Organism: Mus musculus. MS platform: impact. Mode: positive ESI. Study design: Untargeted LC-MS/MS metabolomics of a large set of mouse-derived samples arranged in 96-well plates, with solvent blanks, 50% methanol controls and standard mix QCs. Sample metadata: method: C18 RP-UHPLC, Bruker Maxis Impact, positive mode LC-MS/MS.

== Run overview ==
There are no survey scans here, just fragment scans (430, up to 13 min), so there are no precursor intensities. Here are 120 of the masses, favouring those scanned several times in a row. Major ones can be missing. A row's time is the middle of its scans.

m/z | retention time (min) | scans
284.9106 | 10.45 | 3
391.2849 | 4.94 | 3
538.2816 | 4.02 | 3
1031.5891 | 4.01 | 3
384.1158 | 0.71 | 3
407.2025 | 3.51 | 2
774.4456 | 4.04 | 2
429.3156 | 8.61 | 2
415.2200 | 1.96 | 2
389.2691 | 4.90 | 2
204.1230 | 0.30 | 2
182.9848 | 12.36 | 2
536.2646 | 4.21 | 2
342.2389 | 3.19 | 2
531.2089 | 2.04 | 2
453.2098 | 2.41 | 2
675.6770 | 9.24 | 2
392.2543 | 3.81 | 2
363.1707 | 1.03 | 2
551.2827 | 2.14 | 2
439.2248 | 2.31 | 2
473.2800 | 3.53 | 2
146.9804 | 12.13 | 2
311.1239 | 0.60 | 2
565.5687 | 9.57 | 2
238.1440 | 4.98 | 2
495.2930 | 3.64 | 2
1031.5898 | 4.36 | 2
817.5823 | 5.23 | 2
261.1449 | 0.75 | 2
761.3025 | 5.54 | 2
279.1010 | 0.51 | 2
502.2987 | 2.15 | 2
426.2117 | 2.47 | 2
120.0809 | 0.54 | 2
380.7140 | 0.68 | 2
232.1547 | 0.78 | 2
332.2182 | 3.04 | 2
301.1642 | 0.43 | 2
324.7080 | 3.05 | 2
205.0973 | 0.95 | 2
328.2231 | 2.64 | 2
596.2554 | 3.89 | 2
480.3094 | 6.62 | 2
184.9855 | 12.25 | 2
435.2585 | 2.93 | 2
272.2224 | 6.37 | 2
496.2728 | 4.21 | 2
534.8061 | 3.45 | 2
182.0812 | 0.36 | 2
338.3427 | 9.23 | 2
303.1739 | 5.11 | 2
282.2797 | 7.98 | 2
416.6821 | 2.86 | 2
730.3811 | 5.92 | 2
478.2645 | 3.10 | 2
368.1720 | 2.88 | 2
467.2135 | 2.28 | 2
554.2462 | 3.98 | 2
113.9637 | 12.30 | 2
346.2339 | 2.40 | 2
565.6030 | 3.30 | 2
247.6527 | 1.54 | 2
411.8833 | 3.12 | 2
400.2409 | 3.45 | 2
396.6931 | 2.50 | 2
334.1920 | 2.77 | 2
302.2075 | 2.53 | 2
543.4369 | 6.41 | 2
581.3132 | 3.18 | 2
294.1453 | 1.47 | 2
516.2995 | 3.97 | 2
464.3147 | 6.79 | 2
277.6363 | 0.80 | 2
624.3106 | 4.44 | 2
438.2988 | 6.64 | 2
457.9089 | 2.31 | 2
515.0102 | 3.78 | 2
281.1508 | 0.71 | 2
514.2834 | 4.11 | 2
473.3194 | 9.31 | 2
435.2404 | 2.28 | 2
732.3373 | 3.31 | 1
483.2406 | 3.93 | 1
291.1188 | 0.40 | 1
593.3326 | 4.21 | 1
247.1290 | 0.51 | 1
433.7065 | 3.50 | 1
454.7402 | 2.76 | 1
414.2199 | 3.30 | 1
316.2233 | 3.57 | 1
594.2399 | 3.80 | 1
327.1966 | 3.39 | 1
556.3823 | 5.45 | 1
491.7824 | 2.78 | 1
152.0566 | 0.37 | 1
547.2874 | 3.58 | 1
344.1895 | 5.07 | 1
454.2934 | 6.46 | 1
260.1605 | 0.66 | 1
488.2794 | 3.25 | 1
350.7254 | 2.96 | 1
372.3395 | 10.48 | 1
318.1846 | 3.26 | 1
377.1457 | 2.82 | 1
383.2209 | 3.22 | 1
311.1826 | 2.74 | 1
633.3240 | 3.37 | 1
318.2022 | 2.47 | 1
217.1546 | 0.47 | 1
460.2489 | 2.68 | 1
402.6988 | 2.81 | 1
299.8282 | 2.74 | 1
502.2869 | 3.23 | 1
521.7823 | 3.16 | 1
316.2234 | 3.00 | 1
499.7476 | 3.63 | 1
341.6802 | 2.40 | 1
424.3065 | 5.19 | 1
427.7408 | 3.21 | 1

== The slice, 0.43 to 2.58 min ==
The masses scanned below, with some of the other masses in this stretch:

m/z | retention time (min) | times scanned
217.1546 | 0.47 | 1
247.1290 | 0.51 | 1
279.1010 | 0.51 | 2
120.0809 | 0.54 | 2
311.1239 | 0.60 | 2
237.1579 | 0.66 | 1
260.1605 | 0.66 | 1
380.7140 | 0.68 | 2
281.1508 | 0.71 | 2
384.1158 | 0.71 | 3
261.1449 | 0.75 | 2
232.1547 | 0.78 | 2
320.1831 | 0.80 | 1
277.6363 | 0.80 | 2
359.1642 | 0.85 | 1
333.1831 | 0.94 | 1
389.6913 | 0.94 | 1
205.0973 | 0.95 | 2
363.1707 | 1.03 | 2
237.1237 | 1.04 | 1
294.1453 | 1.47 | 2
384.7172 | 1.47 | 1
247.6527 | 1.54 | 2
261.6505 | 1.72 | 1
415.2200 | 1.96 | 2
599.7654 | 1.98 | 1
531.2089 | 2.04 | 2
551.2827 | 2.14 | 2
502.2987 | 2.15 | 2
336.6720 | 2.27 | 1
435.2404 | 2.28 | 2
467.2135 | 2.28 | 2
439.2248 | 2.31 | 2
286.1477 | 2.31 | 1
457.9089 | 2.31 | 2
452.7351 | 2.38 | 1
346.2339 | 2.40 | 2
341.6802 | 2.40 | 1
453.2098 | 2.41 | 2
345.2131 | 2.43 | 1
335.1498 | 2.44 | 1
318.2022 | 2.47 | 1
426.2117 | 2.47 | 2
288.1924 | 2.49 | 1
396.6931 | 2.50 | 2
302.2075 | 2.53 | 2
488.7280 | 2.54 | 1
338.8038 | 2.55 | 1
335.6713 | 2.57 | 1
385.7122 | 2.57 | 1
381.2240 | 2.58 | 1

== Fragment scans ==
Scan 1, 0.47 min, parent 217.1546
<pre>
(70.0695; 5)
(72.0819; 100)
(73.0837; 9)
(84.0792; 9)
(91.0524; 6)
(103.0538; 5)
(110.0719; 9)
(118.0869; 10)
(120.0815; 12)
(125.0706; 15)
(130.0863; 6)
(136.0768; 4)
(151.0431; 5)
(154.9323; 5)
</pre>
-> The ion is C10H21N2O3+. A better scan would help confirm this.

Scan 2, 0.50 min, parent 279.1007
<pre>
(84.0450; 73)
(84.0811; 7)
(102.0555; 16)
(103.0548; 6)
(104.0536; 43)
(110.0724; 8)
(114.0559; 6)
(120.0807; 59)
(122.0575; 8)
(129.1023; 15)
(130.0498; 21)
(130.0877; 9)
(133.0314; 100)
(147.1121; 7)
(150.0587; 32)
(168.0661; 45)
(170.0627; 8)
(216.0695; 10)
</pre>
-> Fragments: 168.0661 C8H10NO3+, 133.0314 C5H9O2S+, 104.0536 C4H10NS+, 84.0450 C4H6NO+. [M+H]+ of C10H18N2O5S, probably gamma-Glutamylmethionine, CSCCC(NC(=O)CCC(N)C(=O)O)C(=O)O. (p = 0.78). Likely class: Carboxylic acids and derivatives.
Possible structures for C10H18N2O5S [M+H]+ (probability): gamma-Glutamylmethionine, CSCCC(NC(=O)CCC(N)C(=O)O)C(=O)O: 78%; none of these: 22%

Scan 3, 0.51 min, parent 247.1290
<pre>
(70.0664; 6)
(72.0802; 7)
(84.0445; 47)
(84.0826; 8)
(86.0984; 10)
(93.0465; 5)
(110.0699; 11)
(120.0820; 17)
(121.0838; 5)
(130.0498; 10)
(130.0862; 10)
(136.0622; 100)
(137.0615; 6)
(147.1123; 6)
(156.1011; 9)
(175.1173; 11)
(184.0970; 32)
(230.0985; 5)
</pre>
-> C10H19N2O5+; most likely C10H18N2O5 as [M+H]+. No structure assigned. (p = 0.92). Likely class: Carboxylic acids and derivatives. A better scan would help confirm this.
Possible structures for C10H18N2O5 [M+H]+ (probability): gamma-glutamylvaline, CC(C)C(NC(=O)CCC(N)C(=O)O)C(=O)O: 40%; 2-amino-5-[[(1S)-1-carboxybutyl]amino]-5-oxopentanoic acid, CCCC(NC(=O)CCC(N)C(=O)O)C(=O)O: 5%; none of these: 55%

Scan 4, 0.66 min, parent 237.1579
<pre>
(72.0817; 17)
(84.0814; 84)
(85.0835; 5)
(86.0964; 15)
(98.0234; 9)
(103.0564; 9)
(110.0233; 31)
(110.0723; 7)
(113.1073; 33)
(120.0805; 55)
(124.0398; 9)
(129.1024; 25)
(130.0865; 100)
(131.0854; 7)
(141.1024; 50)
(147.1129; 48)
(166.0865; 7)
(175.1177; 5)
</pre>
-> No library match. Formula: undetermined. Fragments with one fitting formula: 147.1129 C6H15N2O2+, 141.1024 C7H13N2O+, 130.0865 C6H12NO2+, 113.1073 C6H13N2+, 84.0814 C5H10N+. Possible markers: 84.0814 (lysine or pipecolate immonium).

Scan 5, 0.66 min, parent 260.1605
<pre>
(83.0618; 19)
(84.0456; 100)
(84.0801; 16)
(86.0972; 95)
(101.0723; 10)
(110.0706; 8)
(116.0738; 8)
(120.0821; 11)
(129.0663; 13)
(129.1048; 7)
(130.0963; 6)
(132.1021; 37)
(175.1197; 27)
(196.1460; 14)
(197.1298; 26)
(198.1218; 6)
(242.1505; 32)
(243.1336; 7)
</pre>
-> C11H22N3O4+; most likely C11H21N3O4 as [M+H]+. No structure assigned. (p = 0.93). Likely class: Carboxylic acids and derivatives. A better scan would help confirm this.
Possible structures for C11H21N3O4 [M+H]+ (probability): Gln-Leu, CC(C)CC(NC(=O)C(N)CCC(N)=O)C(=O)O: 49%; Gln-Ile, CCC(C)C(NC(=O)C(N)CCC(N)=O)C(=O)O: 4%; none of these: 47%

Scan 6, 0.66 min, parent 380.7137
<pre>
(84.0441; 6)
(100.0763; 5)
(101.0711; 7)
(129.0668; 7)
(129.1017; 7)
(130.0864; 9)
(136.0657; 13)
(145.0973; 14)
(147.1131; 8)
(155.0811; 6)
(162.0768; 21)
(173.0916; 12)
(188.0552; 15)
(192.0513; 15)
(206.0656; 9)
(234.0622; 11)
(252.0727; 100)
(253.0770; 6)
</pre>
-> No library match. Formula: undetermined. Fragments with one fitting formula: 173.0916 C7H13N2O3+, 147.1131 C6H15N2O2+, 145.0973 C6H13N2O2+, 130.0864 C6H12NO2+, 101.0711 C4H9N2O+.

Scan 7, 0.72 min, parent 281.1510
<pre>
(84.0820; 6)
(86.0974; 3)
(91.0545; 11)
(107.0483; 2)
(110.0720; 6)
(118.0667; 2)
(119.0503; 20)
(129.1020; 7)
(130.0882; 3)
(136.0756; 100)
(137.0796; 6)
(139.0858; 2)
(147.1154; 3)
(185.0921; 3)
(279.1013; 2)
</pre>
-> C14H21N2O4+; most likely C14H20N2O4 as [M+H]+. No structure assigned. (p = 0.82) Likely class: Carboxylic acids and derivatives. A better scan would help confirm this.

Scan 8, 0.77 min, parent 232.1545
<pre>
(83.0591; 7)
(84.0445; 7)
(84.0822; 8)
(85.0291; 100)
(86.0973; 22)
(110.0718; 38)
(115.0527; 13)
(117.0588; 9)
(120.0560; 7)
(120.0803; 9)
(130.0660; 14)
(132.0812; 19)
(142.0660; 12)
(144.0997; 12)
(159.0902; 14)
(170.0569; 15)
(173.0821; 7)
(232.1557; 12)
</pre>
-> Tentative composition C11H22NO4+. A better scan would help confirm this. (p = 0.90)

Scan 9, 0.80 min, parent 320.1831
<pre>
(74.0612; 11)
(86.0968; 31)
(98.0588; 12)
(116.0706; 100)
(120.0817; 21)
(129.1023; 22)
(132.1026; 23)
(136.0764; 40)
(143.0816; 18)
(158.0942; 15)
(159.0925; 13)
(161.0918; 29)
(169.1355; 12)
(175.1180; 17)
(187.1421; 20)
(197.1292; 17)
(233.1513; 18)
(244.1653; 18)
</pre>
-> Assigned ions: 161.0918 C6H13N2O3+, 116.0706 C5H10NO2+, 86.0968 C5H12N+. C13H26N3O6+; most likely C13H25N3O6 as [M+H]+. No structure assigned. (p = 0.89).
Possible structures for C13H25N3O6 [M+H]+ (probability): Ser-Thr-Ile, CCC(C)C(NC(=O)C(NC(=O)C(N)CO)C(C)O)C(=O)O: 14%; Ser-Thr-Leu, CC(C)CC(NC(=O)C(NC(=O)C(N)CO)C(C)O)C(=O)O: 10%; none of these: 76%

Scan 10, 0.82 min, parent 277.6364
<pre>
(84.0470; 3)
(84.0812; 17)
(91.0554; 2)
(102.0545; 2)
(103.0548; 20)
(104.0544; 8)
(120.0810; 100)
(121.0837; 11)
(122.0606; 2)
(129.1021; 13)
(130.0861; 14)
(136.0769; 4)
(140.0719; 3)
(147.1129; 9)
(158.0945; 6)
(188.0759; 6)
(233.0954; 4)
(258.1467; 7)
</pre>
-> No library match. Formula: undetermined.

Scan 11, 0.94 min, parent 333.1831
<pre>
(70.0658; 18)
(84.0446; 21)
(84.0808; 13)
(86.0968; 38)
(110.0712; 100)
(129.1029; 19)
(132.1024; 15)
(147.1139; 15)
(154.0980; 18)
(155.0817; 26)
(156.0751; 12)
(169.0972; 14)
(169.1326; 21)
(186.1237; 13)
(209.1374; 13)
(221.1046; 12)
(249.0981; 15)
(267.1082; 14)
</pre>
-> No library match. Formula: undetermined. Fragments with one fitting formula: 155.0817 C7H11N2O2+, 110.0712 C5H8N3+, 86.0968 C5H12N+, 84.0446 C4H6NO+, 70.0658 C4H8N+. Possible markers: 110.0712 (histidine immonium), 86.0968 (leucine or isoleucine immonium), 84.0446 (glutamate or glutamine fragment).

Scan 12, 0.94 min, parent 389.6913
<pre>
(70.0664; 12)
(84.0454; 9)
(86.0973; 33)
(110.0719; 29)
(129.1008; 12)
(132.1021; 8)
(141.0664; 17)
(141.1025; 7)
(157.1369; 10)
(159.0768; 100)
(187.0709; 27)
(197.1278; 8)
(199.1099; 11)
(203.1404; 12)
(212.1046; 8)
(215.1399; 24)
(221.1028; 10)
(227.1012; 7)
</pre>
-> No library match. Formula: undetermined. Fragments with one fitting formula: 159.0768 C6H11N2O3+, 141.1025 C7H13N2O+, 141.0664 C6H9N2O2+, 132.1021 C6H14NO2+.

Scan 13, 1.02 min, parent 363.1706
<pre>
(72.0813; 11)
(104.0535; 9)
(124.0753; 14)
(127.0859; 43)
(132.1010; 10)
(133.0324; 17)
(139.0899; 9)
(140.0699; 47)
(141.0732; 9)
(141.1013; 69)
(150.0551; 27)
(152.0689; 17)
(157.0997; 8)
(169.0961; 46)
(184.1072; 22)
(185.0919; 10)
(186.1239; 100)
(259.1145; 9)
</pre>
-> Fragment formulas: 186.1239 C8H16N3O2+, 141.1013 C7H13N2O+. Tentatively Asn-Val-Met, CSCCC(NC(=O)C(NC(=O)C(N)CC(N)=O)C(C)C)C(=O)O or a related isomer (C14H26N4O5S, [M+H]+). (p = 0.55) Likely class: Polypeptides.

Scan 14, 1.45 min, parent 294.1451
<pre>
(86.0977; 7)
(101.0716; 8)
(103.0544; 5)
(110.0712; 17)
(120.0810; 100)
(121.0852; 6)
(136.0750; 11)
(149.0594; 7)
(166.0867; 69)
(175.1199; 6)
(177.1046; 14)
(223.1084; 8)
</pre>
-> Fragment formulas: 166.0867 C9H12NO2+, 110.0712 C5H8N3+. [M+H]+ of C14H19N3O4; probably Ala-Gly-Phe, CC(N)C(=O)NCC(=O)NC(Cc1ccccc1)C(=O)O or a near isomer. (p = 0.74) Likely class: Polypeptides.

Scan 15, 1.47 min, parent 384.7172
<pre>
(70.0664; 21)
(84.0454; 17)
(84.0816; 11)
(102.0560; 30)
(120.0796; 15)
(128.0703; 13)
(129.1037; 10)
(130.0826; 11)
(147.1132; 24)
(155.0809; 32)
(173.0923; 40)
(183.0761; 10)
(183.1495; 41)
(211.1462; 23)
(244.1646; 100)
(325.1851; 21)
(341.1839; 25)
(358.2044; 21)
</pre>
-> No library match. Formula: undetermined. Fragments with one fitting formula: 173.0923 C7H13N2O3+, 147.1132 C6H15N2O2+.

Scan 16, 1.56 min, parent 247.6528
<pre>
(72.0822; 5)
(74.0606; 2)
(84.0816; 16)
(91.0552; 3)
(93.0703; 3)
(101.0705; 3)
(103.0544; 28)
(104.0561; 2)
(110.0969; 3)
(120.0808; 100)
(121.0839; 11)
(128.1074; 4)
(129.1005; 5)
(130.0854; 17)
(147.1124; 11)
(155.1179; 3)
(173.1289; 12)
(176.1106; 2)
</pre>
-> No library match. Formula: undetermined.

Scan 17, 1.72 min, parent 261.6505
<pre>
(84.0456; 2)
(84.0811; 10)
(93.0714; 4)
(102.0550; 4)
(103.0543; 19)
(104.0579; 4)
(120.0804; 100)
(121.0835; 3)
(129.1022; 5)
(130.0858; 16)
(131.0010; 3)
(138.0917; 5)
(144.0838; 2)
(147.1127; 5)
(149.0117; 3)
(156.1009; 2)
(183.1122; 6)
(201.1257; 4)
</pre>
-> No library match. Formula: undetermined.

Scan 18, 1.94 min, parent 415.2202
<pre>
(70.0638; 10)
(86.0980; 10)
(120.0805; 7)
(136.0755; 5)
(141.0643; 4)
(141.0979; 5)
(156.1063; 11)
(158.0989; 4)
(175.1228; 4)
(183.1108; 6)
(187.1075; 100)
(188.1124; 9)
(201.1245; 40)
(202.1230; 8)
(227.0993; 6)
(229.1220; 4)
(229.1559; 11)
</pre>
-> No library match. Formula: undetermined.

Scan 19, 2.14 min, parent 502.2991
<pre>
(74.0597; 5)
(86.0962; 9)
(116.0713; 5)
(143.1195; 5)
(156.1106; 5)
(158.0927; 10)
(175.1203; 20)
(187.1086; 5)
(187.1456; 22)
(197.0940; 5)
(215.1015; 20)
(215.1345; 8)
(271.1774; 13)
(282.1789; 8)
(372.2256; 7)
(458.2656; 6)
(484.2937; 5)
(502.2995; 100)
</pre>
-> C21H40N7O7+; most likely C21H39N7O7 as [M+H]+. No structure assigned. (p = 0.80)

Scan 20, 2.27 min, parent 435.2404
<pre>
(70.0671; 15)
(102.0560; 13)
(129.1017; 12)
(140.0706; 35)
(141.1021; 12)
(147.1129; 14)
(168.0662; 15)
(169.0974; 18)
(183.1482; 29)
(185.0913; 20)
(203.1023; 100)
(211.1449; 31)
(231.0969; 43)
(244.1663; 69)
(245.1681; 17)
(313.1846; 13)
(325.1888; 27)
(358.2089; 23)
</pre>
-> Probably not a sample metabolite as such: magnesium adduct ion, MgC15H38N3O8Na+. (p = 0.59)

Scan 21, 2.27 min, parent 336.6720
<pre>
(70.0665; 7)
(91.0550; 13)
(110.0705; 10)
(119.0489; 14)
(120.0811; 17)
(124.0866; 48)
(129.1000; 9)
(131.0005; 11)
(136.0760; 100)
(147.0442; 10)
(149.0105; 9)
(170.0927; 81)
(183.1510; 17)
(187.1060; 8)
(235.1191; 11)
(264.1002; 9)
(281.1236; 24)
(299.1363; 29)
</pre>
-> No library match. Formula: undetermined. Fragments with one fitting formula: 124.0866 C6H10N3+.

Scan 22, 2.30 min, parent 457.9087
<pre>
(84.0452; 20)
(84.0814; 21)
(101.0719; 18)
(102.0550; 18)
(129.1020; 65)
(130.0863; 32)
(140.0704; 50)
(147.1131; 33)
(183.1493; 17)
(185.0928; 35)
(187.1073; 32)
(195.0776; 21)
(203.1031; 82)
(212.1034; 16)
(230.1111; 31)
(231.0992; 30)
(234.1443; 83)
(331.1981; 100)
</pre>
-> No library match. Formula: undetermined. Fragments with one fitting formula: 147.1131 C6H15N2O2+, 140.0704 C7H10NO2+, 130.0863 C6H12NO2+, 102.0550 C4H8NO2+, 84.0814 C5H10N+. Possible markers: 84.0814 (lysine or pipecolate immonium).

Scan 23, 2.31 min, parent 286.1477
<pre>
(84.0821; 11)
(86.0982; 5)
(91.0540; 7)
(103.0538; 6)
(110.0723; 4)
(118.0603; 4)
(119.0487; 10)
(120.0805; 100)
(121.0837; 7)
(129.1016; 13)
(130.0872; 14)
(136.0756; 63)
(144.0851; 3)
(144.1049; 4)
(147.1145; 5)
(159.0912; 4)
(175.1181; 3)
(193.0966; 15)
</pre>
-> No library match. Formula candidates: C14H24NO3S+, score 0.47. Fragments with one fitting formula: 91.0540 C7H7+.

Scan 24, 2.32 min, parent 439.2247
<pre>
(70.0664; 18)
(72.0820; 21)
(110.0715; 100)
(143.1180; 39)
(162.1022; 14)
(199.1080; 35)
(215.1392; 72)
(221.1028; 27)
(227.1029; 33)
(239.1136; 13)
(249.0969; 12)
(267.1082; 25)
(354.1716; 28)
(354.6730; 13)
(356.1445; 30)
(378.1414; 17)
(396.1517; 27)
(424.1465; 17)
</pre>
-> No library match. Formula: undetermined. Fragments with one fitting formula: 162.1022 C9H12N3+, 143.1180 C7H15N2O+, 110.0715 C5H8N3+. Possible markers: 110.0715 (histidine immonium).

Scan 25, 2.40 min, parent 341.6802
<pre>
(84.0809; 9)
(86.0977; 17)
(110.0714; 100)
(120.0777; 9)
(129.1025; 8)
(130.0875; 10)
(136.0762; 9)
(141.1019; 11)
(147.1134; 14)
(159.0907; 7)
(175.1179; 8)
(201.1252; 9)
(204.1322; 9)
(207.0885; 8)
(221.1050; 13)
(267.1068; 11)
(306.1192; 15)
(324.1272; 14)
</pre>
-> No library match. Formula: undetermined. Fragments with one fitting formula: 110.0714 C5H8N3+, 84.0809 C5H10N+. Possible markers: 110.0714 (histidine immonium).

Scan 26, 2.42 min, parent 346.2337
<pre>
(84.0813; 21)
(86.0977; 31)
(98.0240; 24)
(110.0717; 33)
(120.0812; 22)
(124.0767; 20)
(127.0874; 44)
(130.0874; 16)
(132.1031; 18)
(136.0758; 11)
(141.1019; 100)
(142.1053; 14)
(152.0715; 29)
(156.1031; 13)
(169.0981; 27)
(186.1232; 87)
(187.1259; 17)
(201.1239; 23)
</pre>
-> C16H32N3O5+; most likely C16H31N3O5 as [M+H]+. No structure assigned. (p = 0.93) Likely class: Polypeptides. A better scan would help confirm this.

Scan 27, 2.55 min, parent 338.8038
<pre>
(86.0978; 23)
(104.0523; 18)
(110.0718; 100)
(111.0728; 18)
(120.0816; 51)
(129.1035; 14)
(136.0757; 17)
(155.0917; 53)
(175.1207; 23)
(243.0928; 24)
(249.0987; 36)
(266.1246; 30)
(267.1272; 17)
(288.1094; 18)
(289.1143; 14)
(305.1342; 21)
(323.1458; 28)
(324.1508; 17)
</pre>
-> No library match. Formula: undetermined.

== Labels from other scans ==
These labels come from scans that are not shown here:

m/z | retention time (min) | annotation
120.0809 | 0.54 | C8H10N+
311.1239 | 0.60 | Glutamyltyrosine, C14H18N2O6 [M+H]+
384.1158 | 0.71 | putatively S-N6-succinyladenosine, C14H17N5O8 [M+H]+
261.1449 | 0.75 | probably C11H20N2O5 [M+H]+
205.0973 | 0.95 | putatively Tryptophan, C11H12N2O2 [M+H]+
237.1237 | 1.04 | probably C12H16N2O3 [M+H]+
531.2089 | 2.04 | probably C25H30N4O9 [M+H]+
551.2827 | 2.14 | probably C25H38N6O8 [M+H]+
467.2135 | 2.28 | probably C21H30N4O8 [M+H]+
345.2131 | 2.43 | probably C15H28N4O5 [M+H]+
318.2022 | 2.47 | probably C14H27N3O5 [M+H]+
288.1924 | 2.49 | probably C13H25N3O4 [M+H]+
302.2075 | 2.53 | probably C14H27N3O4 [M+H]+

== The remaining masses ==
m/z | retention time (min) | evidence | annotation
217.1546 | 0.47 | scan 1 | probably C10H21N2O3+
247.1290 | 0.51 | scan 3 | probably C10H18N2O5 [M+H]+
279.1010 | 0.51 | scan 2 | likely gamma-Glutamylmethionine, C10H18N2O5S [M+H]+
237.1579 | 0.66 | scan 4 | unknown
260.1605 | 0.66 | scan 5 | probably C11H21N3O4 [M+H]+
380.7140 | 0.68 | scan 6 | unknown
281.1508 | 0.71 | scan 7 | probably C14H20N2O4 [M+H]+
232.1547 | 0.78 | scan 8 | tentatively C11H22NO4+
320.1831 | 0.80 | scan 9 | probably C13H25N3O6 [M+H]+
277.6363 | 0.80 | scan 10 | unknown
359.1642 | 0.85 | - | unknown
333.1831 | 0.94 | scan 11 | unknown
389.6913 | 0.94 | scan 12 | unknown
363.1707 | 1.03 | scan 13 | tentatively Asn-Val-Met or an isomer, C14H26N4O5S [M+H]+
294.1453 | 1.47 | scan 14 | likely Ala-Gly-Phe or an isomer, C14H19N3O4 [M+H]+
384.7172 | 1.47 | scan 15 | unknown
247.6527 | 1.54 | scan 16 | unknown
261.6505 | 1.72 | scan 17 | unknown
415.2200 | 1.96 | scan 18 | unknown
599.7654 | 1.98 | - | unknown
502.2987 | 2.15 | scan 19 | probably C21H39N7O7 [M+H]+
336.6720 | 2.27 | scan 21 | unknown
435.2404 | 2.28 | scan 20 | probably a magnesium adduct ion
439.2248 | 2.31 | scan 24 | unknown
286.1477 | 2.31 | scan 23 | unknown
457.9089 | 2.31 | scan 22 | unknown
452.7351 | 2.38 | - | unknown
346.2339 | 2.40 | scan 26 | probably C16H31N3O5 [M+H]+
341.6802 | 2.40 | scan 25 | unknown
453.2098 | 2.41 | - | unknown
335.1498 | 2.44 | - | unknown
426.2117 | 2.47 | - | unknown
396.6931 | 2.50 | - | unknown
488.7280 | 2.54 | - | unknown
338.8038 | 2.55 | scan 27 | unknown
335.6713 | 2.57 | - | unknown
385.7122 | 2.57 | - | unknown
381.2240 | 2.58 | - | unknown